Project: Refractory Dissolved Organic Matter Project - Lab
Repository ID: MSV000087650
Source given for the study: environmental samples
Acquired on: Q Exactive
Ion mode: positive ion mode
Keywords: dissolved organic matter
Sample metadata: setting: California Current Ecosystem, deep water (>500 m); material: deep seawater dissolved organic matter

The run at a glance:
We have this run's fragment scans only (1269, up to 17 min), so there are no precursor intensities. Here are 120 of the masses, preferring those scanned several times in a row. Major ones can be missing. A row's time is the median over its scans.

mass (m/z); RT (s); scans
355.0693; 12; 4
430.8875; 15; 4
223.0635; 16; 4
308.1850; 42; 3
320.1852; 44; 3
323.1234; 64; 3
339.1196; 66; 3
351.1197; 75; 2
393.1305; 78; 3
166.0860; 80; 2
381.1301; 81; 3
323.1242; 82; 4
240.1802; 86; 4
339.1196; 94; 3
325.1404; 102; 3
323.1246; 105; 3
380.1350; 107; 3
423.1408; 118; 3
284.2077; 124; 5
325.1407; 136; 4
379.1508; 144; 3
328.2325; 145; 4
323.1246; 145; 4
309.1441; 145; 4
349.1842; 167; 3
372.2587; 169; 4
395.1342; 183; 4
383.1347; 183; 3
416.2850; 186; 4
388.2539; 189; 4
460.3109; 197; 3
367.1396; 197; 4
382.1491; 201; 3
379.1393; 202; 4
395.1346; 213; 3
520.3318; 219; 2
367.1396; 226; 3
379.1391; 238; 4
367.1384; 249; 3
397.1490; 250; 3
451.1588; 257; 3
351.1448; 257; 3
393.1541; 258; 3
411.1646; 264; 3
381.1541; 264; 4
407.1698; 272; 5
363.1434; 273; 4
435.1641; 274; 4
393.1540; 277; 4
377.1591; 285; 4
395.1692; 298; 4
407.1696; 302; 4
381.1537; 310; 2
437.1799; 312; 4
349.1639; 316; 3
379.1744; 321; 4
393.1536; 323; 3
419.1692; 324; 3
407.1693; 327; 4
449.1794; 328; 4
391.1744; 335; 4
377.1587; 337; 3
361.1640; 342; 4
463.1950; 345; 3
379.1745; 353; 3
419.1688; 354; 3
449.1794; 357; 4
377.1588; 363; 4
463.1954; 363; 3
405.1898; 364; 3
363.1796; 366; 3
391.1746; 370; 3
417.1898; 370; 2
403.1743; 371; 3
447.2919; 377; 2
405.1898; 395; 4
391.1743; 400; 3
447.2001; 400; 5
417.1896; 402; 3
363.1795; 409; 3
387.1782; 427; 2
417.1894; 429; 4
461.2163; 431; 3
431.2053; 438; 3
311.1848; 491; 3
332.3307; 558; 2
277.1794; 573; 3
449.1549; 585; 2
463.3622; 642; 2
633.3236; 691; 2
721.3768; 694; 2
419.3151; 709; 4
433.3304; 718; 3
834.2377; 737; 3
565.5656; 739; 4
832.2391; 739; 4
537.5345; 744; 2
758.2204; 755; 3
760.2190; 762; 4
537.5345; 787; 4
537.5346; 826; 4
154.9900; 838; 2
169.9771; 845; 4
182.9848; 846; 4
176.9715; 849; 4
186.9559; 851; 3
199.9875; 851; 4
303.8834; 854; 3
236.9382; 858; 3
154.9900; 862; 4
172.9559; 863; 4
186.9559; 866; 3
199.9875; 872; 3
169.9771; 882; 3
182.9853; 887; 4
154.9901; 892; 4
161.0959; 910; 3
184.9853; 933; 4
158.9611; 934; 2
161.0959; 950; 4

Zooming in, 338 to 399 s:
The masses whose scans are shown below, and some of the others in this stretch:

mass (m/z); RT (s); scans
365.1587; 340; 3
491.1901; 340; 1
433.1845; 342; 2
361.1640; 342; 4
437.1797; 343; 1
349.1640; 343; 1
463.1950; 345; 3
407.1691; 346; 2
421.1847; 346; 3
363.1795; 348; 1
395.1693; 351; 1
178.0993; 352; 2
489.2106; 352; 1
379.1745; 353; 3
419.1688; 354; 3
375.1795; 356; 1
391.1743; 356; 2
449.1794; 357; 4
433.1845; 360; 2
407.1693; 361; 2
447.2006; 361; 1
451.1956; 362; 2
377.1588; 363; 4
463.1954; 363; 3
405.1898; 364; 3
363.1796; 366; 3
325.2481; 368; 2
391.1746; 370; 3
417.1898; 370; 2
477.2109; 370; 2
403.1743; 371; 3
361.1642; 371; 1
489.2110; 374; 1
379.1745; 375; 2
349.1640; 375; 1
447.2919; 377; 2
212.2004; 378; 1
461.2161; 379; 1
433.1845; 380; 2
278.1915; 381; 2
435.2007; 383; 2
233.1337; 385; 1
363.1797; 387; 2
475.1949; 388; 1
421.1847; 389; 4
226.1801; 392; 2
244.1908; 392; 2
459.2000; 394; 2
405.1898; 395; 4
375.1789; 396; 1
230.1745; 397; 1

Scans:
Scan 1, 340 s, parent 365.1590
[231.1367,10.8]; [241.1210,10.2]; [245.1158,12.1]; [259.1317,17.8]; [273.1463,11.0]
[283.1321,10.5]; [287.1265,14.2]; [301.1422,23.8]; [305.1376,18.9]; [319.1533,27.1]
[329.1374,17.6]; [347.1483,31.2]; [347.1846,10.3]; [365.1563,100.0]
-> Likely formula C19H24O7 ([M+H]+, ion C19H25O7+). (p = 0.95).
Peak assignments: 231.1367: C15H19O2+; 241.1210: C16H17O2+; 245.1158: C15H17O3+; 259.1317: C16H19O3+; 283.1321: C18H19O3+; 287.1265: C17H19O4+ (loss of C2H6O3); 301.1422: C18H21O4+ (loss of CH2O2 + H2O); 305.1376: C17H21O5+ (loss of C2H4O2); 319.1533: C18H23O5+ (loss of CH2O2); 329.1374: C19H21O5+ (loss of 2 H2O); 347.1483: C19H23O6+ (loss of H2O); 365.1563: precursor

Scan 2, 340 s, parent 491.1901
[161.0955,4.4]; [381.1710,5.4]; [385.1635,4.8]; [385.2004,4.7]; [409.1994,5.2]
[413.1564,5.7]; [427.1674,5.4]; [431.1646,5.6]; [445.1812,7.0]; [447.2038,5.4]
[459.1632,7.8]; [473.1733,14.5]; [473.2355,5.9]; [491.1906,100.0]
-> Best ion formula, uncertain: C25H31O10+.

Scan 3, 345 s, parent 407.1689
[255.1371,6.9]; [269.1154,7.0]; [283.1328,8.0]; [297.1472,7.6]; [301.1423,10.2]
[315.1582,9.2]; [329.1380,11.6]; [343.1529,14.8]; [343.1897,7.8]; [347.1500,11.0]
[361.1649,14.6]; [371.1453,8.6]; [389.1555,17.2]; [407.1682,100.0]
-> Likely formula C21H26O8 ([M+H]+, ion C21H27O8+). (p = 0.81).
Peak assignments: 255.1371: C17H19O2+; 269.1154: C17H17O3+; 297.1472: C19H21O3+; 301.1423: C18H21O4+; 315.1582: C19H23O4+ (loss of C2H4O4); 343.1529: C20H23O5+ (loss of CH2O2 + H2O); 407.1682: precursor

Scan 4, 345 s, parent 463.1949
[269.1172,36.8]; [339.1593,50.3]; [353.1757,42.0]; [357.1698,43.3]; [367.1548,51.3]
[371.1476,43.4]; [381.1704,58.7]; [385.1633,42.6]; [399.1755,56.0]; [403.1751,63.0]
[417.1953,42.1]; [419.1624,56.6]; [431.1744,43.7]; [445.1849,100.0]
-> Best ion formula, uncertain: C24H31O9+.

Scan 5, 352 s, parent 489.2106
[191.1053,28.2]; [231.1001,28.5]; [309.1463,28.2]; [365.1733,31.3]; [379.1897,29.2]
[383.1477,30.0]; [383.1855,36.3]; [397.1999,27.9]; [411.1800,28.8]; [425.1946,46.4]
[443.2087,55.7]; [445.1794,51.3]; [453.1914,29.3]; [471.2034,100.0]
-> Best ion formula, uncertain: C26H33O9+.

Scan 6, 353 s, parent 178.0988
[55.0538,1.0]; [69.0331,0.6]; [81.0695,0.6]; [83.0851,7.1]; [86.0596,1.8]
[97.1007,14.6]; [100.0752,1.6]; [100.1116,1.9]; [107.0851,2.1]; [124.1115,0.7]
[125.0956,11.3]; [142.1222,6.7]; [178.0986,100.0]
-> Tentatively 8-chlorooctanamide, NC(=O)CCCCCCCCl (C8H16ClNO, [M+H]+). (p = 0.64). Class: Fatty Acyls.
Peak assignments: 55.0538: C4H7+; 69.0331: C4H5O+; 81.0695: C6H9+; 83.0851: C6H11+ (loss of C2H6ClNO); 86.0596: C4H8NO+ (loss of C4H9Cl); 97.1007: C7H13+ (loss of CH4ClNO); 100.0752: C5H10NO+ (loss of C3H7Cl); 100.1116: C6H14N+ (loss of C2H3ClO); 124.1115: C8H14N+; 142.1222: C8H16NO+ (loss of HCl); 178.0986: precursor
Structure candidates for C8H16ClNO [M+H]+, most likely first: 8-chlorooctanamide, NC(=O)CCCCCCCCl 64%; not listed 36%

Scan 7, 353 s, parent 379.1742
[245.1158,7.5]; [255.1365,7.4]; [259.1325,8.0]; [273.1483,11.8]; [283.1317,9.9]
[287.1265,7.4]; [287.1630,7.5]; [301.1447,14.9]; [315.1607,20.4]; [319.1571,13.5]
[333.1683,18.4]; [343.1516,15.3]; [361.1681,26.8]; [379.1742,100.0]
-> Likely formula C20H26O7 ([M+H]+, ion C20H27O7+).

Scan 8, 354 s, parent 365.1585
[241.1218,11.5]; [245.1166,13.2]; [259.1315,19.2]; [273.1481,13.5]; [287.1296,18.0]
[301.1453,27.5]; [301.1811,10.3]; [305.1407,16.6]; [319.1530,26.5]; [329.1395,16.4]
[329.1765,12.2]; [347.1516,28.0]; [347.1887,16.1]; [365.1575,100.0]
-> Likely formula C19H24O7 ([M+H]+, ion C19H25O7+). (p = 0.95).
Peak assignments: 241.1218: C16H17O2+; 245.1166: C15H17O3+; 259.1315: C16H19O3+; 273.1481: C17H21O3+ (loss of C2H4O4); 319.1530: C18H23O5+ (loss of CH2O2); 365.1575: precursor

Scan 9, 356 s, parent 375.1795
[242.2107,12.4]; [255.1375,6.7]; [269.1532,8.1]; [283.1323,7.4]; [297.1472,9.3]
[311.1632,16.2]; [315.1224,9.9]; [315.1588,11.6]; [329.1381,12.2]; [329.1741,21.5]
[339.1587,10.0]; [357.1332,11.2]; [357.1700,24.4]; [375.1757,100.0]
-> Mass differences fit CH2O2 to 329.1741, C2H6O to 329.1381, C2H4O2 to 315.1588, CH2O2 + H2O to 311.1632. Formula: undetermined. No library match.

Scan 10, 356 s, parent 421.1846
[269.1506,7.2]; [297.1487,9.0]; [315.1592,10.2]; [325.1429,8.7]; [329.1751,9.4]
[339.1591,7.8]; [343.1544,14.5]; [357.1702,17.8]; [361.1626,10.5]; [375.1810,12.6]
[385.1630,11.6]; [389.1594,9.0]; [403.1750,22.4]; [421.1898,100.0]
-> Mass differences fit 2 H2O to 385.1630, C2H4O2 to 361.1626. Formula: undetermined. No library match.

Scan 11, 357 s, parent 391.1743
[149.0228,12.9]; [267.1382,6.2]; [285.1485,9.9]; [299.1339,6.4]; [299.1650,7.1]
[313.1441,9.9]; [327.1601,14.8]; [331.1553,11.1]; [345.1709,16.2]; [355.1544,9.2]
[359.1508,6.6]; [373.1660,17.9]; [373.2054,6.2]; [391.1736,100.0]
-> Likely formula C21H26O7 ([M+H]+, ion C21H27O7+).

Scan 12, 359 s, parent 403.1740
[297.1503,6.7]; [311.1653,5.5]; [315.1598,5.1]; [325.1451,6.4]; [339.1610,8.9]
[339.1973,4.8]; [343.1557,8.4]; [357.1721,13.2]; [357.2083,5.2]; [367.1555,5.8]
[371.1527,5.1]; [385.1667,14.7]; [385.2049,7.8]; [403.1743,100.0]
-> Best ion formula, uncertain: C22H27O7+. Another ion of the same compound would help confirm this.

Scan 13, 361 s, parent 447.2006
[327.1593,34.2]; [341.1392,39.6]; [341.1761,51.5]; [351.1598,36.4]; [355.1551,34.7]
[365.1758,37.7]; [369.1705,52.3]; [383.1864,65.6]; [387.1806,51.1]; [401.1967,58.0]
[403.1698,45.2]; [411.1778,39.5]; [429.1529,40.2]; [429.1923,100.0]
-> The ion is C24H31O8+. A better scan would help confirm this.

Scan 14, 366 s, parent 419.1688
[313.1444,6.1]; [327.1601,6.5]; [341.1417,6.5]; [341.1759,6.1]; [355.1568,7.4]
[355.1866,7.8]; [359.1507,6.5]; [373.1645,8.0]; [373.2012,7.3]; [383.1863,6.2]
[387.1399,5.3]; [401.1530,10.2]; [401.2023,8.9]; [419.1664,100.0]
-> Best ion formula, uncertain: C22H27O8+. A better scan would help confirm this.

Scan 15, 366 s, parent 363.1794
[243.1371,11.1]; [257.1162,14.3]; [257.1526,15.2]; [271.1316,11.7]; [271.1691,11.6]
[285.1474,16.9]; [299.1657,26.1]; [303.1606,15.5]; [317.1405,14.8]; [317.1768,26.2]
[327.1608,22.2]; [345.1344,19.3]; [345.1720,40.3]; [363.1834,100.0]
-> Formula: undetermined. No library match.

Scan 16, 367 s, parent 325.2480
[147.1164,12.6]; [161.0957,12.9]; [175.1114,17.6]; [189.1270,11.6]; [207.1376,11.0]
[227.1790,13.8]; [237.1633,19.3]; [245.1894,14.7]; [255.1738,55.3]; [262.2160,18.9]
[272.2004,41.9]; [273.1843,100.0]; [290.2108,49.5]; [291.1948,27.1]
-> Best ion formula, uncertain: C18H33N2O3+. Another ion of the same compound would help confirm this.

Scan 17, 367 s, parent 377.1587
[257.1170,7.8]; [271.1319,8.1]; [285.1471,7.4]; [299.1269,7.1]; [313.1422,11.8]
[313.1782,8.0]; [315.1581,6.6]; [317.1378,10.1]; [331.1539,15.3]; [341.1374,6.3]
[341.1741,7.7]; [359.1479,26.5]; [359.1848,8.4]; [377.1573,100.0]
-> Likely formula C20H24O7 ([M+H]+, ion C20H25O7+). (p = 0.80).
Peak assignments: 257.1170: C16H17O3+; 271.1319: C17H19O3+; 285.1471: C18H21O3+ (loss of C2H4O4); 299.1269: C18H19O4+ (loss of C2H6O3); 313.1422: C19H21O4+ (loss of CH2O2 + H2O); 315.1581: C19H23O4+ (loss of CH2O3); 317.1378: C18H21O5+ (loss of C2H4O2); 341.1374: C20H21O5+ (loss of 2 H2O); 359.1479: C20H23O6+ (loss of H2O); 377.1573: precursor

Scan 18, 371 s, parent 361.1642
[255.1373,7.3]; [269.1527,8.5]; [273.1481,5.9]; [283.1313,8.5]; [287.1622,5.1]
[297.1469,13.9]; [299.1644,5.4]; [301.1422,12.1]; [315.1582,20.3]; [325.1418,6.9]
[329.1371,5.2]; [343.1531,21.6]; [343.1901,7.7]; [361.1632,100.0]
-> The ion is C20H25O6+. (p = 0.99).
Peak assignments: 255.1373: C17H19O2+; 269.1527: C18H21O2+ (loss of C2H4O4); 273.1481: C17H21O3+ (loss of C3H4O3); 283.1313: C18H19O3+ (loss of C2H6O3); 287.1622: C18H23O3+ (loss of C2H2O3); 297.1469: C19H21O3+ (loss of CH2O2 + H2O); 301.1422: C18H21O4+ (loss of C2H4O2); 315.1582: C19H23O4+ (loss of CH2O2); 325.1418: C20H21O4+ (loss of 2 H2O); 329.1371: C19H21O5+ (loss of CH4O); 343.1531: C20H23O5+ (loss of H2O); 361.1632: precursor

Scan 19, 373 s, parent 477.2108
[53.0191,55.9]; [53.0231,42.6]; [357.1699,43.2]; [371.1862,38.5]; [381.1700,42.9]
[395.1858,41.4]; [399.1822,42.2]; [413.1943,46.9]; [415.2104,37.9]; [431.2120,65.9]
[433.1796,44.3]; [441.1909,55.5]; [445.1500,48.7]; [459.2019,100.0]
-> Best ion formula, uncertain: C25H33O9+.

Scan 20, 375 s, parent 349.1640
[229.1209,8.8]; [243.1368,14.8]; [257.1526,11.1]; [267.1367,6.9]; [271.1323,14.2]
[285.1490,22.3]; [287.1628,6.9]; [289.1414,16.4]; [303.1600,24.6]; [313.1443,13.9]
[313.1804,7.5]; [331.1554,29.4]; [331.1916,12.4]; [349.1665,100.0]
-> Mass differences fit C2H4O2 to 289.1414. Formula: undetermined. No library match.

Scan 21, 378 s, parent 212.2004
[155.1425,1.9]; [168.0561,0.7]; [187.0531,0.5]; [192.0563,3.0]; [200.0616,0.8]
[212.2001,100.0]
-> Best ion formula, uncertain: C13H26NO+. This spectrum alone may not be enough to confirm it.

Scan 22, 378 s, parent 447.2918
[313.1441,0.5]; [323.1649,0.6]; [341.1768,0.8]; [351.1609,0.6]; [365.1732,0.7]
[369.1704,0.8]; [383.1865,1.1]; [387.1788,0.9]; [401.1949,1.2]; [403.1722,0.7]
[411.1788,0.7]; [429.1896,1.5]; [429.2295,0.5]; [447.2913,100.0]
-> The ion is C21H44NaO8+. Another ion of the same compound would help confirm this.

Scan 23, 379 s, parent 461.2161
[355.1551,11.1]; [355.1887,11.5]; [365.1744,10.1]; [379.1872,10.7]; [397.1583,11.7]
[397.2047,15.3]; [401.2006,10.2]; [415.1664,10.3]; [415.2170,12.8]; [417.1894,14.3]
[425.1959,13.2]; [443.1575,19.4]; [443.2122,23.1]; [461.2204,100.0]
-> Best ion formula, uncertain: C25H33O8+.

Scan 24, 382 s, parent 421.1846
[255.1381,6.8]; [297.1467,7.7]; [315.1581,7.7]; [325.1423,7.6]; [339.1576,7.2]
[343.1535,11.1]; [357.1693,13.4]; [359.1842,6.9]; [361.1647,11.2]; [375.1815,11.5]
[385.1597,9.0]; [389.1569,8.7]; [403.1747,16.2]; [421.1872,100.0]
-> Mass differences fit CH4O to 389.1569. Formula: undetermined. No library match.

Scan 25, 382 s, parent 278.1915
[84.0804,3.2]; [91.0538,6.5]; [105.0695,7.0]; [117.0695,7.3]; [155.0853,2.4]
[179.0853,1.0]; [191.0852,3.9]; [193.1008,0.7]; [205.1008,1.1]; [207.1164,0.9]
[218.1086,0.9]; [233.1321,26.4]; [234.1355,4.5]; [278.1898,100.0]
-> Mass differences fit C2H7N to 233.1321. Fragments with one fitting formula: 155.0853 C12H11+, 117.0695 C9H9+, 105.0695 C8H9+, 91.0538 C7H7+, 84.0804 C5H10N+. Commonly read as 91.0538 (benzyl or tropylium), though other structures fit. Formula: undetermined. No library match.

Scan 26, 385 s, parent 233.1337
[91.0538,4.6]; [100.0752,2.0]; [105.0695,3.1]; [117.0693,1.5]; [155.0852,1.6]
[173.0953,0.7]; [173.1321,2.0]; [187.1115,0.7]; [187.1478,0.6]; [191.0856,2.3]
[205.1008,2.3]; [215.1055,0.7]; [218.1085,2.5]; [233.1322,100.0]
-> Mass differences fit C2H4 to 205.1008, C3H6 to 191.0856. Fragments with one fitting formula: 173.1321 C13H17+, 155.0852 C12H11+, 117.0693 C9H9+, 105.0695 C8H9+, 91.0538 C7H7+. Commonly read as 91.0538 (benzyl or tropylium), though other structures fit. Formula: undetermined. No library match.

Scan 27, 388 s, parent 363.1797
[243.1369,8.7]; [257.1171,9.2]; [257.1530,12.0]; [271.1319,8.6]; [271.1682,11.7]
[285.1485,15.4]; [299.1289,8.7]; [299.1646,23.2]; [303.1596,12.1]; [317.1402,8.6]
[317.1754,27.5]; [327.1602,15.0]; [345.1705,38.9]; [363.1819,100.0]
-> Formula: undetermined. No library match.

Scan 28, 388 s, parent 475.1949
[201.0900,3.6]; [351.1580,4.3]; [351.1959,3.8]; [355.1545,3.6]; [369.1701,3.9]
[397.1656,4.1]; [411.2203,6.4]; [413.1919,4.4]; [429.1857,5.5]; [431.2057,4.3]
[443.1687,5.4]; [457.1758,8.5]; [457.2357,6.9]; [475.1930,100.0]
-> Best ion formula, uncertain: C25H31O9+. A better scan would help confirm this.

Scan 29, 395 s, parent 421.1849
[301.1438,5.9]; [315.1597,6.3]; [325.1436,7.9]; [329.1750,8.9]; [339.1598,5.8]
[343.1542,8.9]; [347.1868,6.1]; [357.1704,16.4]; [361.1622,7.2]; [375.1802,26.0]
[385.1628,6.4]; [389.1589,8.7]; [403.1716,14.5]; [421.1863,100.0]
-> Likely formula C22H28O8 ([M+H]+, ion C22H29O8+).

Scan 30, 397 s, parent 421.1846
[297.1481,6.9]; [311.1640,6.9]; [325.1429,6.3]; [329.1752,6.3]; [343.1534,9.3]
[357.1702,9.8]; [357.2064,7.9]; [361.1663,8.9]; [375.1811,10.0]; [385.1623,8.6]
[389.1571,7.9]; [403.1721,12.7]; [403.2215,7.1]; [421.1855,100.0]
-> Likely formula C22H28O8 ([M+H]+, ion C22H29O8+).

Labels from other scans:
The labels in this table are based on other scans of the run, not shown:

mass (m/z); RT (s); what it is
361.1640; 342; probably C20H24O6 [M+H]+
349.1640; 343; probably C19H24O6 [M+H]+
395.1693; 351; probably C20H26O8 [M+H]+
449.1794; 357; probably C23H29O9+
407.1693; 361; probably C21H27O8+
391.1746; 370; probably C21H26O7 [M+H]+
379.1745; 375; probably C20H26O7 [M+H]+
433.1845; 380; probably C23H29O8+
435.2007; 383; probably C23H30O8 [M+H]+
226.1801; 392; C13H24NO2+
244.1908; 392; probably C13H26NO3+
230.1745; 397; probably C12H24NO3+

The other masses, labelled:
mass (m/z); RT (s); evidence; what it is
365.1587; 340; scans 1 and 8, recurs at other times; probably C19H24O7 [M+H]+ (perhaps background, or a peak's tail)
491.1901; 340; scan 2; tentatively C25H31O10+
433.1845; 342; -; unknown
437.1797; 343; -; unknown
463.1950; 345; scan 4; tentatively C24H31O9+
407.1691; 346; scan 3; probably C21H26O8 [M+H]+
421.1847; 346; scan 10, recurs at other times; unknown (perhaps background, or a peak's tail)
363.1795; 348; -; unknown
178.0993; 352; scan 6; tentatively 8-chlorooctanamide, C8H16ClNO [M+H]+
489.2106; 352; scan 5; tentatively C26H33O9+
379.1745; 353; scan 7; probably C20H26O7 [M+H]+
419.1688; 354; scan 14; tentatively C22H27O8+
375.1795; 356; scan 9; unknown
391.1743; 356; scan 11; probably C21H26O7 [M+H]+
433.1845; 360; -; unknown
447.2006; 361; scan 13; probably C24H31O8+
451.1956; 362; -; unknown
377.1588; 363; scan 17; probably C20H24O7 [M+H]+
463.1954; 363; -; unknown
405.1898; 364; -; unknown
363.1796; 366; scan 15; unknown
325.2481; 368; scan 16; tentatively C18H33N2O3+
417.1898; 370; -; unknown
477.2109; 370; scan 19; tentatively C25H33O9+
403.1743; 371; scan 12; tentatively C22H27O7+
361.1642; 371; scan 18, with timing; probably [M+H-H2O]+ of the molecule that gives 379.1745 (C20H26O7)
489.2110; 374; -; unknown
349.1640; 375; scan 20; unknown
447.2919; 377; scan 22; probably C21H44NaO8+
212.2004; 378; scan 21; tentatively C13H26NO+
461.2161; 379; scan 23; tentatively C25H33O8+
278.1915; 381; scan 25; unknown
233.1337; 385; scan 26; unknown
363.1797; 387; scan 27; unknown
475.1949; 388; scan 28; tentatively C25H31O9+
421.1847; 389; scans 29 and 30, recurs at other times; probably C22H28O8 [M+H]+ (perhaps background, or a peak's tail)
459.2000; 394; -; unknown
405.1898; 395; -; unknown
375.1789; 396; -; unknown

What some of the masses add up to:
- At 375 s, 2 masses probably come from one molecule, C20H26O7: 379.1745 [M+H]+ and 361.1642 [M+H-H2O]+.